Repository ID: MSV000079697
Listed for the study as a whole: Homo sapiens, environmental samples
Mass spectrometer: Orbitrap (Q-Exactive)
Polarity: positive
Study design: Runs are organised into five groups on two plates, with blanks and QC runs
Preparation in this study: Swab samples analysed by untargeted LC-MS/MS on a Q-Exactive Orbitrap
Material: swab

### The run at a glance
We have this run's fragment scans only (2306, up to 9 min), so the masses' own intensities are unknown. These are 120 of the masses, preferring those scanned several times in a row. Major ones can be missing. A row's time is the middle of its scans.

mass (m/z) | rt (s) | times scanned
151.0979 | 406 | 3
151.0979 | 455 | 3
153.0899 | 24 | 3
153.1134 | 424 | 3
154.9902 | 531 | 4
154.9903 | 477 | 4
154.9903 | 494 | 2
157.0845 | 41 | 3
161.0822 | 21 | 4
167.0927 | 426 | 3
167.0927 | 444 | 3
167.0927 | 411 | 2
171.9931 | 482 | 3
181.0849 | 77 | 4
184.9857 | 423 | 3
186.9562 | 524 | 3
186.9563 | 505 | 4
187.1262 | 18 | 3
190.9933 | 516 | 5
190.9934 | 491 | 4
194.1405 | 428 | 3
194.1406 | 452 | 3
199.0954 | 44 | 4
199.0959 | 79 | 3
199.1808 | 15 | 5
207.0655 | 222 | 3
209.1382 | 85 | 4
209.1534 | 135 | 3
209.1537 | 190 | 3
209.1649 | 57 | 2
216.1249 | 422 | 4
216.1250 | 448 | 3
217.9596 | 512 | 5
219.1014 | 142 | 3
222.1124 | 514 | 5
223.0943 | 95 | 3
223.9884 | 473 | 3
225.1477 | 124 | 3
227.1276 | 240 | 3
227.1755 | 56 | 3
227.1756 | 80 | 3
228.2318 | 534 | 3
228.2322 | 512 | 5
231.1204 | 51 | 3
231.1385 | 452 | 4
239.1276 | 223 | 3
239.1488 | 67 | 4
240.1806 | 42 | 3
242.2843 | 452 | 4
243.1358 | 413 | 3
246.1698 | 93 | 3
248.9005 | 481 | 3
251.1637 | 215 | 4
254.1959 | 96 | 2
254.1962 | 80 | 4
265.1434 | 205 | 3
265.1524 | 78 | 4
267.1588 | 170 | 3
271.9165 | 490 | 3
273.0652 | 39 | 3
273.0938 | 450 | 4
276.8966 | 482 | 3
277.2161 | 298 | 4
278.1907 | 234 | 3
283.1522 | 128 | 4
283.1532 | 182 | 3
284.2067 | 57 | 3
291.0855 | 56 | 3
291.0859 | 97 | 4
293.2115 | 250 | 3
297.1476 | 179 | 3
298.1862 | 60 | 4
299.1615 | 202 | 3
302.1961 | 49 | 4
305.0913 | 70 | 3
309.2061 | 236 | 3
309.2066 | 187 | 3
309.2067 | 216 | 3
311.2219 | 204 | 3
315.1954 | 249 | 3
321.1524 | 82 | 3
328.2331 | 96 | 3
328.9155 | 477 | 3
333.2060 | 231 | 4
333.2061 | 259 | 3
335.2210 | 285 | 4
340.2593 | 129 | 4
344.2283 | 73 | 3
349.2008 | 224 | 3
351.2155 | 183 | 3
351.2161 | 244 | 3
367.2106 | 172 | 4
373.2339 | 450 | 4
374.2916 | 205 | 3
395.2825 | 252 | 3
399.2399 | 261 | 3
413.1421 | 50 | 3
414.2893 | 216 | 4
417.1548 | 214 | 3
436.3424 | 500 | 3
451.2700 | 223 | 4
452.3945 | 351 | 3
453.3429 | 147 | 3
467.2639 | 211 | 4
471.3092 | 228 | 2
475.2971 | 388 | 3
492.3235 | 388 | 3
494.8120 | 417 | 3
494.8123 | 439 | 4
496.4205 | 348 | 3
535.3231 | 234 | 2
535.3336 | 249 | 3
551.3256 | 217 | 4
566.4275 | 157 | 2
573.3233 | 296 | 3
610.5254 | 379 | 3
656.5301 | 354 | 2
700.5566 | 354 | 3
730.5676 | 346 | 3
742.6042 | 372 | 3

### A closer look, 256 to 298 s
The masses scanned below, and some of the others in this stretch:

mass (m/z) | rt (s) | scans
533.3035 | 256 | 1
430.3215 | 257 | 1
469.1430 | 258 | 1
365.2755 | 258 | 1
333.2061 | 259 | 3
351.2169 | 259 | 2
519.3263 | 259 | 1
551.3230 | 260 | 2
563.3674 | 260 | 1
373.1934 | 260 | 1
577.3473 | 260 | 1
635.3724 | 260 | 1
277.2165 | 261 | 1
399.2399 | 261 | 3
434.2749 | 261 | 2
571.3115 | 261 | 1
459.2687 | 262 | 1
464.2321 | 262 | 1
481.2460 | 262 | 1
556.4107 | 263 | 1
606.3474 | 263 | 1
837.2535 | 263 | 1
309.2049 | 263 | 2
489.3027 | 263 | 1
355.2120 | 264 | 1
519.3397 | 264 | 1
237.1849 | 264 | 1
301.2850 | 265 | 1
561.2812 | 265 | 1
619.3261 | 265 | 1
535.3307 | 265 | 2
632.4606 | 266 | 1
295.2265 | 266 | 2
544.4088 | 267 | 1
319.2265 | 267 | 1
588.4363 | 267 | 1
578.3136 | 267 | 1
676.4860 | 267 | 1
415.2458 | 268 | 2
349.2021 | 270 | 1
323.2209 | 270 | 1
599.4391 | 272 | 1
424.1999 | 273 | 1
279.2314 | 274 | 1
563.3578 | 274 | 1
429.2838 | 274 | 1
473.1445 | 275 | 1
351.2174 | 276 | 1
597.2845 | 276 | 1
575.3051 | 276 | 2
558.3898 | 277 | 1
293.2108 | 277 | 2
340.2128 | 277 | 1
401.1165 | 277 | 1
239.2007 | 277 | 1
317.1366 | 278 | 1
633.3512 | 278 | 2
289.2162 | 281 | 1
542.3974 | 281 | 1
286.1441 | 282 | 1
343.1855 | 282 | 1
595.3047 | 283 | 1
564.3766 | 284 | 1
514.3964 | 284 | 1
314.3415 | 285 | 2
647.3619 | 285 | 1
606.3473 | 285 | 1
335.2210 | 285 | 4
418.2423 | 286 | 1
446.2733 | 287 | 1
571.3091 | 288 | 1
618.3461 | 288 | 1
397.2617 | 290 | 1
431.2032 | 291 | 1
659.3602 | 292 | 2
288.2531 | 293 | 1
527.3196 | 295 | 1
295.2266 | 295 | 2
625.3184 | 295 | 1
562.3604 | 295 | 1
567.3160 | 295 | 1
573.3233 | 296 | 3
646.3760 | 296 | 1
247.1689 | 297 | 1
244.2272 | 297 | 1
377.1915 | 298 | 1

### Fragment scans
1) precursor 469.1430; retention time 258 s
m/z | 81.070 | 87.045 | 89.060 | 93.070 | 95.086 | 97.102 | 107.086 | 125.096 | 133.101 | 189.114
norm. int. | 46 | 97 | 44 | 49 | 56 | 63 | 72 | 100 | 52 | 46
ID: Best ion formula, uncertain: C23H26NaO9+. Confidence 0.67.
Peaks:
  81.070 = C6H9+
  87.045 = C4H7O2+
  89.060 = C4H9O2+
  93.070 = C7H9+
  95.086 = C7H11+
  97.102 = C7H13+
  107.086 = C8H11+
  125.096 = C8H13O+

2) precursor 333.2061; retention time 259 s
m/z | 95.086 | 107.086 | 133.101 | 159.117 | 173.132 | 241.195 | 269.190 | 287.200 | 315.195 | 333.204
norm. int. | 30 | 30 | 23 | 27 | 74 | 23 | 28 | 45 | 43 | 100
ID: Ion formula C20H29O4+; adduct and structure open. Confidence 1.00. Class: Prenol lipids.
Peaks:
  95.086 = C7H11+
  107.086 = C8H11+
  159.117 = C12H15+
  173.132 = C13H17+
  241.195 = C18H25+
  269.190 = C19H25O+
  287.200 = C19H27O2+
  315.195 = C20H27O3+
  333.204 = C20H29O4+ (precursor)

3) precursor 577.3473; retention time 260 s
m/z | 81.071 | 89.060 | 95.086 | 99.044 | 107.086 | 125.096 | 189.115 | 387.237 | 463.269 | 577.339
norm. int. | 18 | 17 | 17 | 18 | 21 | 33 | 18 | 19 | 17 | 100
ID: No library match. Formula candidates: C31H49N2O8+ 0.11. Fragments with one fitting formula: 107.086 C8H11+, 99.044 C5H7O2+, 95.086 C7H11+, 89.060 C4H9O2+, 81.071 C6H9+. Commonly read as 89.060 (polyethylene glycol unit), though other structures fit.

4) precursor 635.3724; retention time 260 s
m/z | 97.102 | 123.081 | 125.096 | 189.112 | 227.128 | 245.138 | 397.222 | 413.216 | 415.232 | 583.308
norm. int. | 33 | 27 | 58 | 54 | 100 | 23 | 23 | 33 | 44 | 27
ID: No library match. No confident formula. Fragments with one fitting formula: 125.096 C8H13O+, 123.081 C8H11O+, 97.102 C7H13+.

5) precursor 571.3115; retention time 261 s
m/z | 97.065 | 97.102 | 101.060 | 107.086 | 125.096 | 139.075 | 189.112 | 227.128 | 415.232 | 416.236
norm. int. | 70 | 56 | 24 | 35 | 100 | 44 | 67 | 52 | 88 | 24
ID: Likely formula C29H46O11 ([M+H]+, ion C29H47O11+). Confidence 0.76.
Peaks:
  97.065 = C6H9O+
  97.102 = C7H13+
  101.060 = C5H9O2+
  107.086 = C8H11+
  125.096 = C8H13O+
  139.075 = C8H11O2+
  189.112 = C9H17O4+
  227.128 = C12H19O4+
  415.232 = C21H35O8+

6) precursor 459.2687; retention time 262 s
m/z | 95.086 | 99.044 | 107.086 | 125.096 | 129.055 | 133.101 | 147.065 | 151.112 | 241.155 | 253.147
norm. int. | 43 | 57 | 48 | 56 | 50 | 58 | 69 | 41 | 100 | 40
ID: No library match. Formula candidates: C22H39N2O8+ 0.11. Fragments with one fitting formula: 107.086 C8H11+, 99.044 C5H7O2+, 95.086 C7H11+.

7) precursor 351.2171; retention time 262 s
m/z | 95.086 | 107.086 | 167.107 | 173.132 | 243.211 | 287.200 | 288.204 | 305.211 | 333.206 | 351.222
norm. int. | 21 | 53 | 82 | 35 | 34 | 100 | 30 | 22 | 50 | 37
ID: Likely formula C20H30O5 ([M+H]+, ion C20H31O5+). Confidence 0.92.
Peaks:
  95.086 = C7H11+
  107.086 = C8H11+
  167.107 = C10H15O2+
  173.132 = C13H17+
  243.211 = C18H27+
  287.200 = C19H27O2+
  305.211 = C19H29O3+
  333.206 = C20H29O4+

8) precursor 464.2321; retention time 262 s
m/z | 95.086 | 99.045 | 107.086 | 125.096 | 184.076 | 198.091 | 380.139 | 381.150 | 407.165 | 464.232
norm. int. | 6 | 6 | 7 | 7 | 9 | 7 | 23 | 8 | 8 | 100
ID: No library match. Formula candidates: C30H30N3O2+ 0.23. Fragments with one fitting formula: 107.086 C8H11+, 99.045 C5H7O2+, 95.086 C7H11+.

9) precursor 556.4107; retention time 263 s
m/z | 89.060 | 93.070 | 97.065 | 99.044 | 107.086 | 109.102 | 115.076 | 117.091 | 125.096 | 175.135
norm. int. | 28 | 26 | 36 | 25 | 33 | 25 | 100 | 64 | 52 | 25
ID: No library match. No confident formula. Fragments with one fitting formula: 117.091 C6H13O2+, 115.076 C6H11O2+, 109.102 C8H13+, 107.086 C8H11+, 99.044 C5H7O2+, 97.065 C6H9O+, 93.070 C7H9+, 89.060 C4H9O2+. Commonly read as 89.060 (polyethylene glycol unit), though other structures fit.

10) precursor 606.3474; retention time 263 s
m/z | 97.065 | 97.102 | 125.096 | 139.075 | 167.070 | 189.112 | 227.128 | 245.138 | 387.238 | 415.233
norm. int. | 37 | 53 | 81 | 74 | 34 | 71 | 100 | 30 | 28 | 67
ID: Best ion formula, uncertain: C29H52NO12+.
Peaks:
  97.065 = C6H9O+
  97.102 = C7H13+
  125.096 = C8H13O+
  139.075 = C8H11O2+
  167.070 = C9H11O3+
  189.112 = C9H17O4+
  227.128 = C12H19O4+
  245.138 = C12H21O5+
  387.238 = C20H35O7+
  415.233 = C21H35O8+

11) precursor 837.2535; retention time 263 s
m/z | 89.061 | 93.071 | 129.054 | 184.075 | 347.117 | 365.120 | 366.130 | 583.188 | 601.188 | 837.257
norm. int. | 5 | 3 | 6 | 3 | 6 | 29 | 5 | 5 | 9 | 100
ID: Likely formula C40H46O18 ([M+Na]+, ion C40H46NaO18+). A better scan would help confirm this. Confidence 0.87.
Peaks:
  347.117 = C11H23O12+
  365.120 = C16H22NaO8+
  837.257 = C40H46NaO18+ (precursor)
Candidates for C40H46O18 [M+Na]+, with the chance of each:
  0.11 O=C(OCCOCCO)c1ccccc1C(=O)OCCOCCOC(=O)c1ccccc1C(=O)OCCOCCOC(=O)c1ccccc1C(=O)OCCOCCO (in silico)
  0.03 COCC(O)COC(=O)c1ccccc1C(=O)OCCOCCOC(=O)c1ccccc1C(=O)OCCOCCOC(=O)c1ccccc1C(=O)OCC(O)COC (in silico)
  0.86 none of these

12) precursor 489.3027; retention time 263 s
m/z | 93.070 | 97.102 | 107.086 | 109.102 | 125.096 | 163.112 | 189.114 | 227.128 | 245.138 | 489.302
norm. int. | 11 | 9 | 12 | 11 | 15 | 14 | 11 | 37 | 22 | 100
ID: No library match. No confident formula. Fragments with one fitting formula: 125.096 C8H13O+, 109.102 C8H13+, 107.086 C8H11+, 97.102 C7H13+, 93.070 C7H9+.

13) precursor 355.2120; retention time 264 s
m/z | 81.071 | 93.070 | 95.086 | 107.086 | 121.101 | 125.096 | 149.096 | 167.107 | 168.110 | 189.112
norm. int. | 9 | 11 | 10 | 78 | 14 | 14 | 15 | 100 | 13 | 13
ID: Likely formula C19H30O6 ([M+H]+, ion C19H31O6+). Confidence 0.87.
Peaks:
  81.071 = C6H9+
  93.070 = C7H9+
  95.086 = C7H11+
  107.086 = C8H11+
  121.101 = C9H13+
  125.096 = C8H13O+
  149.096 = C10H13O+
  167.107 = C10H15O2+
  189.112 = C9H17O4+

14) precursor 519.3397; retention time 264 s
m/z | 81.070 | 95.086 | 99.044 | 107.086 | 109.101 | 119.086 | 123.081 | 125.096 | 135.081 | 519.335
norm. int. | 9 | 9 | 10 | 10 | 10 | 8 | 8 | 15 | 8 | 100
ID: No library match. No confident formula. Fragments with one fitting formula: 125.096 C8H13O+, 119.086 C9H11+, 109.101 C8H13+, 107.086 C8H11+, 99.044 C5H7O2+, 95.086 C7H11+, 81.070 C6H9+.

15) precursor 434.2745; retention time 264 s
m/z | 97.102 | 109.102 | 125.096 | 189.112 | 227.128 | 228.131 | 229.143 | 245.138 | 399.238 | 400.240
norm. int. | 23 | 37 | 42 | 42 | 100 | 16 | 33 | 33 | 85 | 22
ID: Likely formula C21H36O8 ([M+NH4]+, ion C21H40NO8+). Confidence 0.99.
Peaks:
  97.102 = C7H13+
  109.102 = C8H13+
  125.096 = C8H13O+
  189.112 = C9H17O4+
  227.128 = C12H19O4+
  229.143 = C12H21O4+
  245.138 = C12H21O5+
  399.238 = C21H35O7+

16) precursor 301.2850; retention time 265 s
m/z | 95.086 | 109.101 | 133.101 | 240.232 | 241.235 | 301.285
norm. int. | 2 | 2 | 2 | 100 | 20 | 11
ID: Likely lauramidopropyl dimethylamine oxide, CCCCCCCCCCCC(=O)NCCC[N+](C)(C)[O-] or a close isomer (C17H36N2O2, [M+H]+). Confidence 0.76.
Peaks:
  240.232 = C15H30NO+
  301.285 = C17H37N2O2+ (precursor)

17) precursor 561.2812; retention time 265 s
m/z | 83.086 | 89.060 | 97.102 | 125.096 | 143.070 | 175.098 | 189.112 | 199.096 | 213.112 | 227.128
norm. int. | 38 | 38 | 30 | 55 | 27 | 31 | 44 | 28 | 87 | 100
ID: Best ion formula, uncertain: C27H41N6O5S+. The call may need more than this one scan. Confidence 0.54.
Peaks:
  83.086 = C6H11+
  97.102 = C7H13+
  125.096 = C8H13O+
  143.070 = C7H11O3+
  189.112 = C9H17O4+
  199.096 = C10H15O4+

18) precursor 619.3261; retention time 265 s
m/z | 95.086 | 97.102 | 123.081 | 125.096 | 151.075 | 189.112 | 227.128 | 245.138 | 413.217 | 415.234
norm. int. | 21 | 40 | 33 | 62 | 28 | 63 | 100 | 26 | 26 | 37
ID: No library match. Formula candidates: C37H47O8+ 0.55. If right, neutral C37H46O8, [M+H]+. Under C37H47O8+: assigned product ions: 415.234 C21H35O8+, 413.217 C21H33O8+, 245.138 C12H21O5+, 227.128 C12H19O4+, 189.112 C9H17O4+, 151.075 C9H11O2+, 125.096 C8H13O+, 123.081 C8H11O+, 97.102 C7H13+, 95.086 C7H11+.

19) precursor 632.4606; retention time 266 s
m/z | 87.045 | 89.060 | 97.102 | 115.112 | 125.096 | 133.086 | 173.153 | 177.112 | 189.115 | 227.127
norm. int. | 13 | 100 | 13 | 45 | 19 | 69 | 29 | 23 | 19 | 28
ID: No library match. No confident formula. Fragments with one fitting formula: 125.096 C8H13O+, 115.112 C7H15O+, 97.102 C7H13+, 89.060 C4H9O2+, 87.045 C4H7O2+. Commonly read as 89.060 (polyethylene glycol unit), though other structures fit.

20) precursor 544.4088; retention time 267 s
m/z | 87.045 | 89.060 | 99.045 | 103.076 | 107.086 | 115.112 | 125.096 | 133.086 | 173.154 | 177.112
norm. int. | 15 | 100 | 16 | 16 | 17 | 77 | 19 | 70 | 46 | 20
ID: Likely formula C26H54O10 ([M+NH4]+, ion C26H58NO10+). Confidence 0.96. Class: Organooxygen compounds.
Peaks:
  87.045 = C4H7O2+
  89.060 = C4H9O2+
  99.045 = C5H7O2+
  103.076 = C5H11O2+
  107.086 = C8H11+
  115.112 = C7H15O+
  125.096 = C8H13O+
  173.154 = C10H21O2+
  177.112 = C8H17O4+
Candidates for C26H54O10 [M+NH4]+, with the chance of each:
  0.10 CCCCOCC(C)OCC(C)OCC(C)OCC(C)OCCOCCOCCOCCOCCO (in silico)
  0.90 none of these

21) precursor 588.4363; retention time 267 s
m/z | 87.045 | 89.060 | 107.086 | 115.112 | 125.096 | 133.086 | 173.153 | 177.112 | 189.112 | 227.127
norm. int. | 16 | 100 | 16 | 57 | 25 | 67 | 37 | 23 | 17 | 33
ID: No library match. No confident formula. Fragments with one fitting formula: 115.112 C7H15O+, 107.086 C8H11+, 89.060 C4H9O2+. Commonly read as 89.060 (polyethylene glycol unit), though other structures fit.

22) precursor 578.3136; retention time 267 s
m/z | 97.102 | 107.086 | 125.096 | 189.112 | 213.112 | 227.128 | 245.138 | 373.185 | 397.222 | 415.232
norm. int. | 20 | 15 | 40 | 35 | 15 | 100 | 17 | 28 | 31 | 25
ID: Best ion formula, uncertain: C27H48NO12+.
Peaks:
  97.102 = C7H13+
  107.086 = C8H11+
  125.096 = C8H13O+
  189.112 = C9H17O4+
  213.112 = C11H17O4+
  227.128 = C12H19O4+
  245.138 = C12H21O5+
  373.185 = C18H29O8+
  397.222 = C21H33O7+
  415.232 = C21H35O8+

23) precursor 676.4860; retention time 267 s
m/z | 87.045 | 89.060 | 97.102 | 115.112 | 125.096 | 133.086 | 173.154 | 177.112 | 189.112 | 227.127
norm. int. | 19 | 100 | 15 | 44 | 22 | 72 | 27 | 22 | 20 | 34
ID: Likely formula C32H66O13 ([M+NH4]+, ion C32H70NO13+). Confidence 0.88. Class: Organooxygen compounds. A better scan would help confirm this.
Peaks:
  87.045 = C4H7O2+
  89.060 = C4H9O2+
  97.102 = C7H13+
  115.112 = C7H15O+
  125.096 = C8H13O+
  173.154 = C10H21O2+
  177.112 = C8H17O4+
  189.112 = C9H17O4+
  227.127 = C12H19O4+

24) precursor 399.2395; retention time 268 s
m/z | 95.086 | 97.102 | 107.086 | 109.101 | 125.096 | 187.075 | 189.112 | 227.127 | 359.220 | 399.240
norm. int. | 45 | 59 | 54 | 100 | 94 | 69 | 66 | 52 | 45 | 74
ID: Best ion formula, uncertain: C21H35O7+. A better scan would help confirm this. Confidence 0.70.
Peaks:
  95.086 = C7H11+
  97.102 = C7H13+
  107.086 = C8H11+
  109.101 = C8H13+
  125.096 = C8H13O+
  187.075 = C12H11O2+
  189.112 = C9H17O4+
  227.127 = C12H19O4+
  399.240 = C21H35O7+ (precursor)

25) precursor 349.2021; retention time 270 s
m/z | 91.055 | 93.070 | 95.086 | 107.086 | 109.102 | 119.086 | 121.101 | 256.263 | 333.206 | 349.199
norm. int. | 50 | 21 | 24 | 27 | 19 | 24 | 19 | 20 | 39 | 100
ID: Ion formula C20H29O5+; adduct and structure open. Confidence 0.99.
Peaks:
  91.055 = C7H7+
  93.070 = C7H9+
  95.086 = C7H11+
  107.086 = C8H11+
  109.102 = C8H13+
  119.086 = C9H11+
  121.101 = C9H13+
  349.199 = C20H29O5+ (precursor)

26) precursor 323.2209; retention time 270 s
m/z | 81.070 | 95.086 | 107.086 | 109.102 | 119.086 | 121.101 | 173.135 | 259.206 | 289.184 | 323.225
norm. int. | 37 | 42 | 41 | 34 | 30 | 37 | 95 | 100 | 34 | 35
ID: Ion formula C19H31O4+; adduct and structure open. Confidence 0.96.
Peaks:
  81.070 = C6H9+
  95.086 = C7H11+
  107.086 = C8H11+
  109.102 = C8H13+
  119.086 = C9H11+
  121.101 = C9H13+
  259.206 = C18H27O+
  323.225 = C19H31O4+ (precursor)

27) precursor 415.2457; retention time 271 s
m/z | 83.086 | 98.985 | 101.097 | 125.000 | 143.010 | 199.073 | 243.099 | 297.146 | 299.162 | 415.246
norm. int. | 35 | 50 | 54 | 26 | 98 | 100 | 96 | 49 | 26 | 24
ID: C18H39O8P, [M+H]+: CCCCOCCOP(=O)(OCCOCCCC)OCCOCCC(C)O or an isomer (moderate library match).
Peaks:
  83.086 = C6H11+
  98.985 = H4O4P+
  101.097 = C6H13O+
  125.000 = C2H6O4P+
  143.010 = C2H8O5P+
  199.073 = C6H16O5P+
  243.099 = C8H20O6P+
  297.146 = C12H26O6P+
  299.162 = C12H28O6P+
  415.246 = C18H40O8P+ (precursor)

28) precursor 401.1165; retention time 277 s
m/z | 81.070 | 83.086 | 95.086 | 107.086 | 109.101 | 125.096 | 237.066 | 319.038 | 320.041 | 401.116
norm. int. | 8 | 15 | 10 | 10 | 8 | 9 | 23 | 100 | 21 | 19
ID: [M+H]+ of C20H20N2O5S, probably Nc1c(S(=O)(=O)O)cc(NC2CCCCC2)c2c1C(=O)c1ccccc1C2=O. Confidence 0.72.
Peaks:
  81.070 = C6H9+
  83.086 = C6H11+ (piece *C1CCCCC1)
  95.086 = C7H11+
  107.086 = C8H11+
  109.101 = C8H13+
  125.096 = C8H13O+
  237.066 = C14H9N2O2+
  319.038 = C14H11N2O5S+ (piece *Nc1cc(S(=O)(=O)O)c(N)c2c1C(=O)c1ccccc1C2=O)
  401.116 = C20H21N2O5S+ (precursor)
Candidates for C20H20N2O5S [M+H]+, with the chance of each:
  0.72 Nc1c(S(=O)(=O)O)cc(NC2CCCCC2)c2c1C(=O)c1ccccc1C2=O
  0.28 none of these

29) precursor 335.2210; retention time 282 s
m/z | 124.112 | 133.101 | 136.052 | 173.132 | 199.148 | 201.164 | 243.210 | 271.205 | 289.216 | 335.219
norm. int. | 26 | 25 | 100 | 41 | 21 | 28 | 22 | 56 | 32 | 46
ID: Likely formula C20H30O4 ([M+H]+, ion C20H31O4+). Confidence 0.94.
Peaks:
  136.052 = C8H8O2+•
  173.132 = C13H17+
  199.148 = C15H19+
  201.164 = C15H21+
  243.210 = C18H27+
  271.205 = C19H27O+
  289.216 = C19H29O2+
  335.219 = C20H31O4+ (precursor)

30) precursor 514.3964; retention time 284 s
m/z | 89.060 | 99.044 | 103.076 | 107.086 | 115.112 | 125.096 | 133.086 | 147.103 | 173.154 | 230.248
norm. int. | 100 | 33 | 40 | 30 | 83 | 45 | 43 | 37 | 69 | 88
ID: Ion formula C25H56NO9+; adduct and structure open. Confidence 0.97. Class: Organooxygen compounds.
Peaks:
  89.060 = C4H9O2+
  99.044 = C5H7O2+
  103.076 = C5H11O2+
  107.086 = C8H11+
  115.112 = C7H15O+
  125.096 = C8H13O+
  173.154 = C10H21O2+
  230.248 = C14H32NO+

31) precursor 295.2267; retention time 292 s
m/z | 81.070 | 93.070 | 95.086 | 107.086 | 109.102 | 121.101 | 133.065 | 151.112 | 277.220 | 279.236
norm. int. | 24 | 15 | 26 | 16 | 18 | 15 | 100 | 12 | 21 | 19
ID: Ion formula C18H31O3+; adduct and structure open. Confidence 1.00.
Peaks:
  81.070 = C6H9+
  93.070 = C7H9+
  95.086 = C7H11+
  107.086 = C8H11+
  109.102 = C8H13+
  121.101 = C9H13+
  133.065 = C9H9O+
  151.112 = C10H15O+

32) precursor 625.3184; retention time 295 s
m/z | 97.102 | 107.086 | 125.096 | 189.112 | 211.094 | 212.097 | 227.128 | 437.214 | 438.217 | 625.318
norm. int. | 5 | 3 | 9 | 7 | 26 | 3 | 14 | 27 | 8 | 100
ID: Best ion formula, uncertain: C30H50NaO12+.
Peaks:
  97.102 = C7H13+
  107.086 = C8H11+
  125.096 = C8H13O+
  189.112 = C9H17O4+
  211.094 = C9H16NaO4+
  227.128 = C12H19O4+
  437.214 = C21H34NaO8+
  625.318 = C30H50NaO12+ (precursor)

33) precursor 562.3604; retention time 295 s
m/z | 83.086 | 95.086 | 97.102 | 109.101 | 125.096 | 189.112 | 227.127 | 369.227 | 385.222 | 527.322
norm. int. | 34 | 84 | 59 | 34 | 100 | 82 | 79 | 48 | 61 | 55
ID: Best ion formula, uncertain: C28H52NO10+.
Peaks:
  83.086 = C6H11+
  95.086 = C7H11+
  97.102 = C7H13+
  109.101 = C8H13+
  125.096 = C8H13O+
  189.112 = C9H17O4+
  227.127 = C12H19O4+
  369.227 = C20H33O6+
  385.222 = C20H33O7+
  527.322 = C28H47O9+

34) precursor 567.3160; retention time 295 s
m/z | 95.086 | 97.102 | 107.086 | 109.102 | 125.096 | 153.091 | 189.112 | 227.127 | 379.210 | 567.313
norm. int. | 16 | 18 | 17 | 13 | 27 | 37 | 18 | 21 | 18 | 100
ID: Likely formula C28H48O10 ([M+Na]+, ion C28H48NaO10+). Another ion of the same compound would help confirm this. Confidence 0.74.
Peaks:
  95.086 = C7H11+
  97.102 = C7H13+
  107.086 = C8H11+
  109.102 = C8H13+
  125.096 = C8H13O+
  153.091 = C9H13O2+
  189.112 = C9H17O4+
  227.127 = C12H19O4+
  379.210 = C19H32NaO6+
  567.313 = C28H48NaO10+ (precursor)

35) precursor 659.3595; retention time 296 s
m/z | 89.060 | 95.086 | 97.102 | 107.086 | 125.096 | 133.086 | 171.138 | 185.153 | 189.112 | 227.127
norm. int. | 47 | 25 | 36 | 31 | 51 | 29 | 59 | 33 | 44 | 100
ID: Best ion formula, uncertain: C31H56NaO13+. The call may need more than this one scan. Confidence 0.54.
Peaks:
  89.060 = C4H9O2+
  95.086 = C7H11+
  97.102 = C7H13+
  107.086 = C8H11+
  125.096 = C8H13O+
  171.138 = C10H19O2+
  185.153 = C11H21O2+
  189.112 = C9H17O4+
  227.127 = C12H19O4+

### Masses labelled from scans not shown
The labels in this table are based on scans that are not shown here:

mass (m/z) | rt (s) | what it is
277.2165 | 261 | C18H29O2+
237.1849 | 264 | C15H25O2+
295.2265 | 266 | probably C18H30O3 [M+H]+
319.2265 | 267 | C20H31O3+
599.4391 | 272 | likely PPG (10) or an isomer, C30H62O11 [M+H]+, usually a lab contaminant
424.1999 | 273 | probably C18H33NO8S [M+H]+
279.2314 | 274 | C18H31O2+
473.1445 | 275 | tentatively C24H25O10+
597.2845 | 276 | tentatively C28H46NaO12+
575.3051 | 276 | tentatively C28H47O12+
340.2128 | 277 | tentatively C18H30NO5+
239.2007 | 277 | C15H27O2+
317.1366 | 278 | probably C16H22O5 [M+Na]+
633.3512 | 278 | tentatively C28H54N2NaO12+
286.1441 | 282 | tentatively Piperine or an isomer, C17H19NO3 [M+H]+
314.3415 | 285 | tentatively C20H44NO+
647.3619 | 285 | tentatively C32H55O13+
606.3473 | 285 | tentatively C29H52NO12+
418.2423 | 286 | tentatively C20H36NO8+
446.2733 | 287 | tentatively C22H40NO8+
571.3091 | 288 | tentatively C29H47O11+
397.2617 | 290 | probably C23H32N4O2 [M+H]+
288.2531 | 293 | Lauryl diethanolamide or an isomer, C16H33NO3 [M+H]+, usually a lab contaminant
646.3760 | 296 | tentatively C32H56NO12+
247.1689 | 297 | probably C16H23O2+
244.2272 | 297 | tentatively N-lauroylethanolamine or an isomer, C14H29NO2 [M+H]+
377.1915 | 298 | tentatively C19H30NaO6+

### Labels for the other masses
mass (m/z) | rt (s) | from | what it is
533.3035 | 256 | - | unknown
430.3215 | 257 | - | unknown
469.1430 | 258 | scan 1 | tentatively C23H26NaO9+
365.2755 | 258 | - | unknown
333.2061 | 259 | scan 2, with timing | probably [M+H-H2O]+ of the molecule that gives 351.2169 (C20H30O5)
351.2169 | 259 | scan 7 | probably C20H30O5 [M+H]+
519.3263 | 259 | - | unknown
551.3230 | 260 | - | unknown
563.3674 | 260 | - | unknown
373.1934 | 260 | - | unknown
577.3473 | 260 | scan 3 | unknown
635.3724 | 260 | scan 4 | unknown
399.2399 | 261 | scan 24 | tentatively C21H35O7+
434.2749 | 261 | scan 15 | probably C21H36O8 [M+NH4]+
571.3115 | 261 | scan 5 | probably C29H46O11 [M+H]+
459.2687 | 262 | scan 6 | unknown
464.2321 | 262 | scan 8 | unknown
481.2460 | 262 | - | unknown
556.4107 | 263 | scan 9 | unknown
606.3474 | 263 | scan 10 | tentatively C29H52NO12+
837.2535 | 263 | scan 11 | probably C40H46O18 [M+Na]+
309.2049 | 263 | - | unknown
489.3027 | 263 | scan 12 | unknown
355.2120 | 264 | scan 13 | probably C19H30O6 [M+H]+
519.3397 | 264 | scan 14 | unknown
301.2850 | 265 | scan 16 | likely lauramidopropyl dimethylamine oxide or an isomer, C17H36N2O2 [M+H]+, usually a lab contaminant
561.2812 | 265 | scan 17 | tentatively C27H41N6O5S+
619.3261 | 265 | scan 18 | unknown
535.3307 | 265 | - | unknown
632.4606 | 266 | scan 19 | unknown
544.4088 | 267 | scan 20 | probably C26H54O10 [M+NH4]+
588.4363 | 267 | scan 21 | unknown
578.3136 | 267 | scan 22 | tentatively C27H48NO12+
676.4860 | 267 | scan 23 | probably C32H66O13 [M+NH4]+
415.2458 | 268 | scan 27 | tentatively CCCCOCCOP(=O)(OCCOCCCC)OCCOCCC(C)O or an isomer, C18H39O8P [M+H]+, usually a lab contaminant
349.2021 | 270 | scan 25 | C20H29O5+
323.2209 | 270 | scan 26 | C19H31O4+
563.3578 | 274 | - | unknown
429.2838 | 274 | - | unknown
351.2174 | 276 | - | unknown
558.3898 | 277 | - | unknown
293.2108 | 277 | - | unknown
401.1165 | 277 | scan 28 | likely Nc1c(S(=O)(=O)O)cc(NC2CCCCC2)c2c1C(=O)c1ccccc1C2=O, C20H20N2O5S [M+H]+
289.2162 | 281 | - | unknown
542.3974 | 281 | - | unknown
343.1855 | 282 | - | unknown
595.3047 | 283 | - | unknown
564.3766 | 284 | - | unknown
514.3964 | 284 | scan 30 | C25H56NO9+
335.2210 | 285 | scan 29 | probably C20H30O4 [M+H]+
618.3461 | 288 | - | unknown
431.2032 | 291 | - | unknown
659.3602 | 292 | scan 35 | tentatively C31H56NaO13+
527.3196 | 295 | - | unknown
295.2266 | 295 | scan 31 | C18H31O3+
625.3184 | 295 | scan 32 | tentatively C30H50NaO12+
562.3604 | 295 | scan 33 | tentatively C28H52NO10+
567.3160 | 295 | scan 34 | probably C28H48O10 [M+Na]+
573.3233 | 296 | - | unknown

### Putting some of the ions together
- At 259 s, 2 masses probably come from one molecule, C20H30O5: 351.2169 [M+H]+ and 333.2061 [M+H-H2O]+.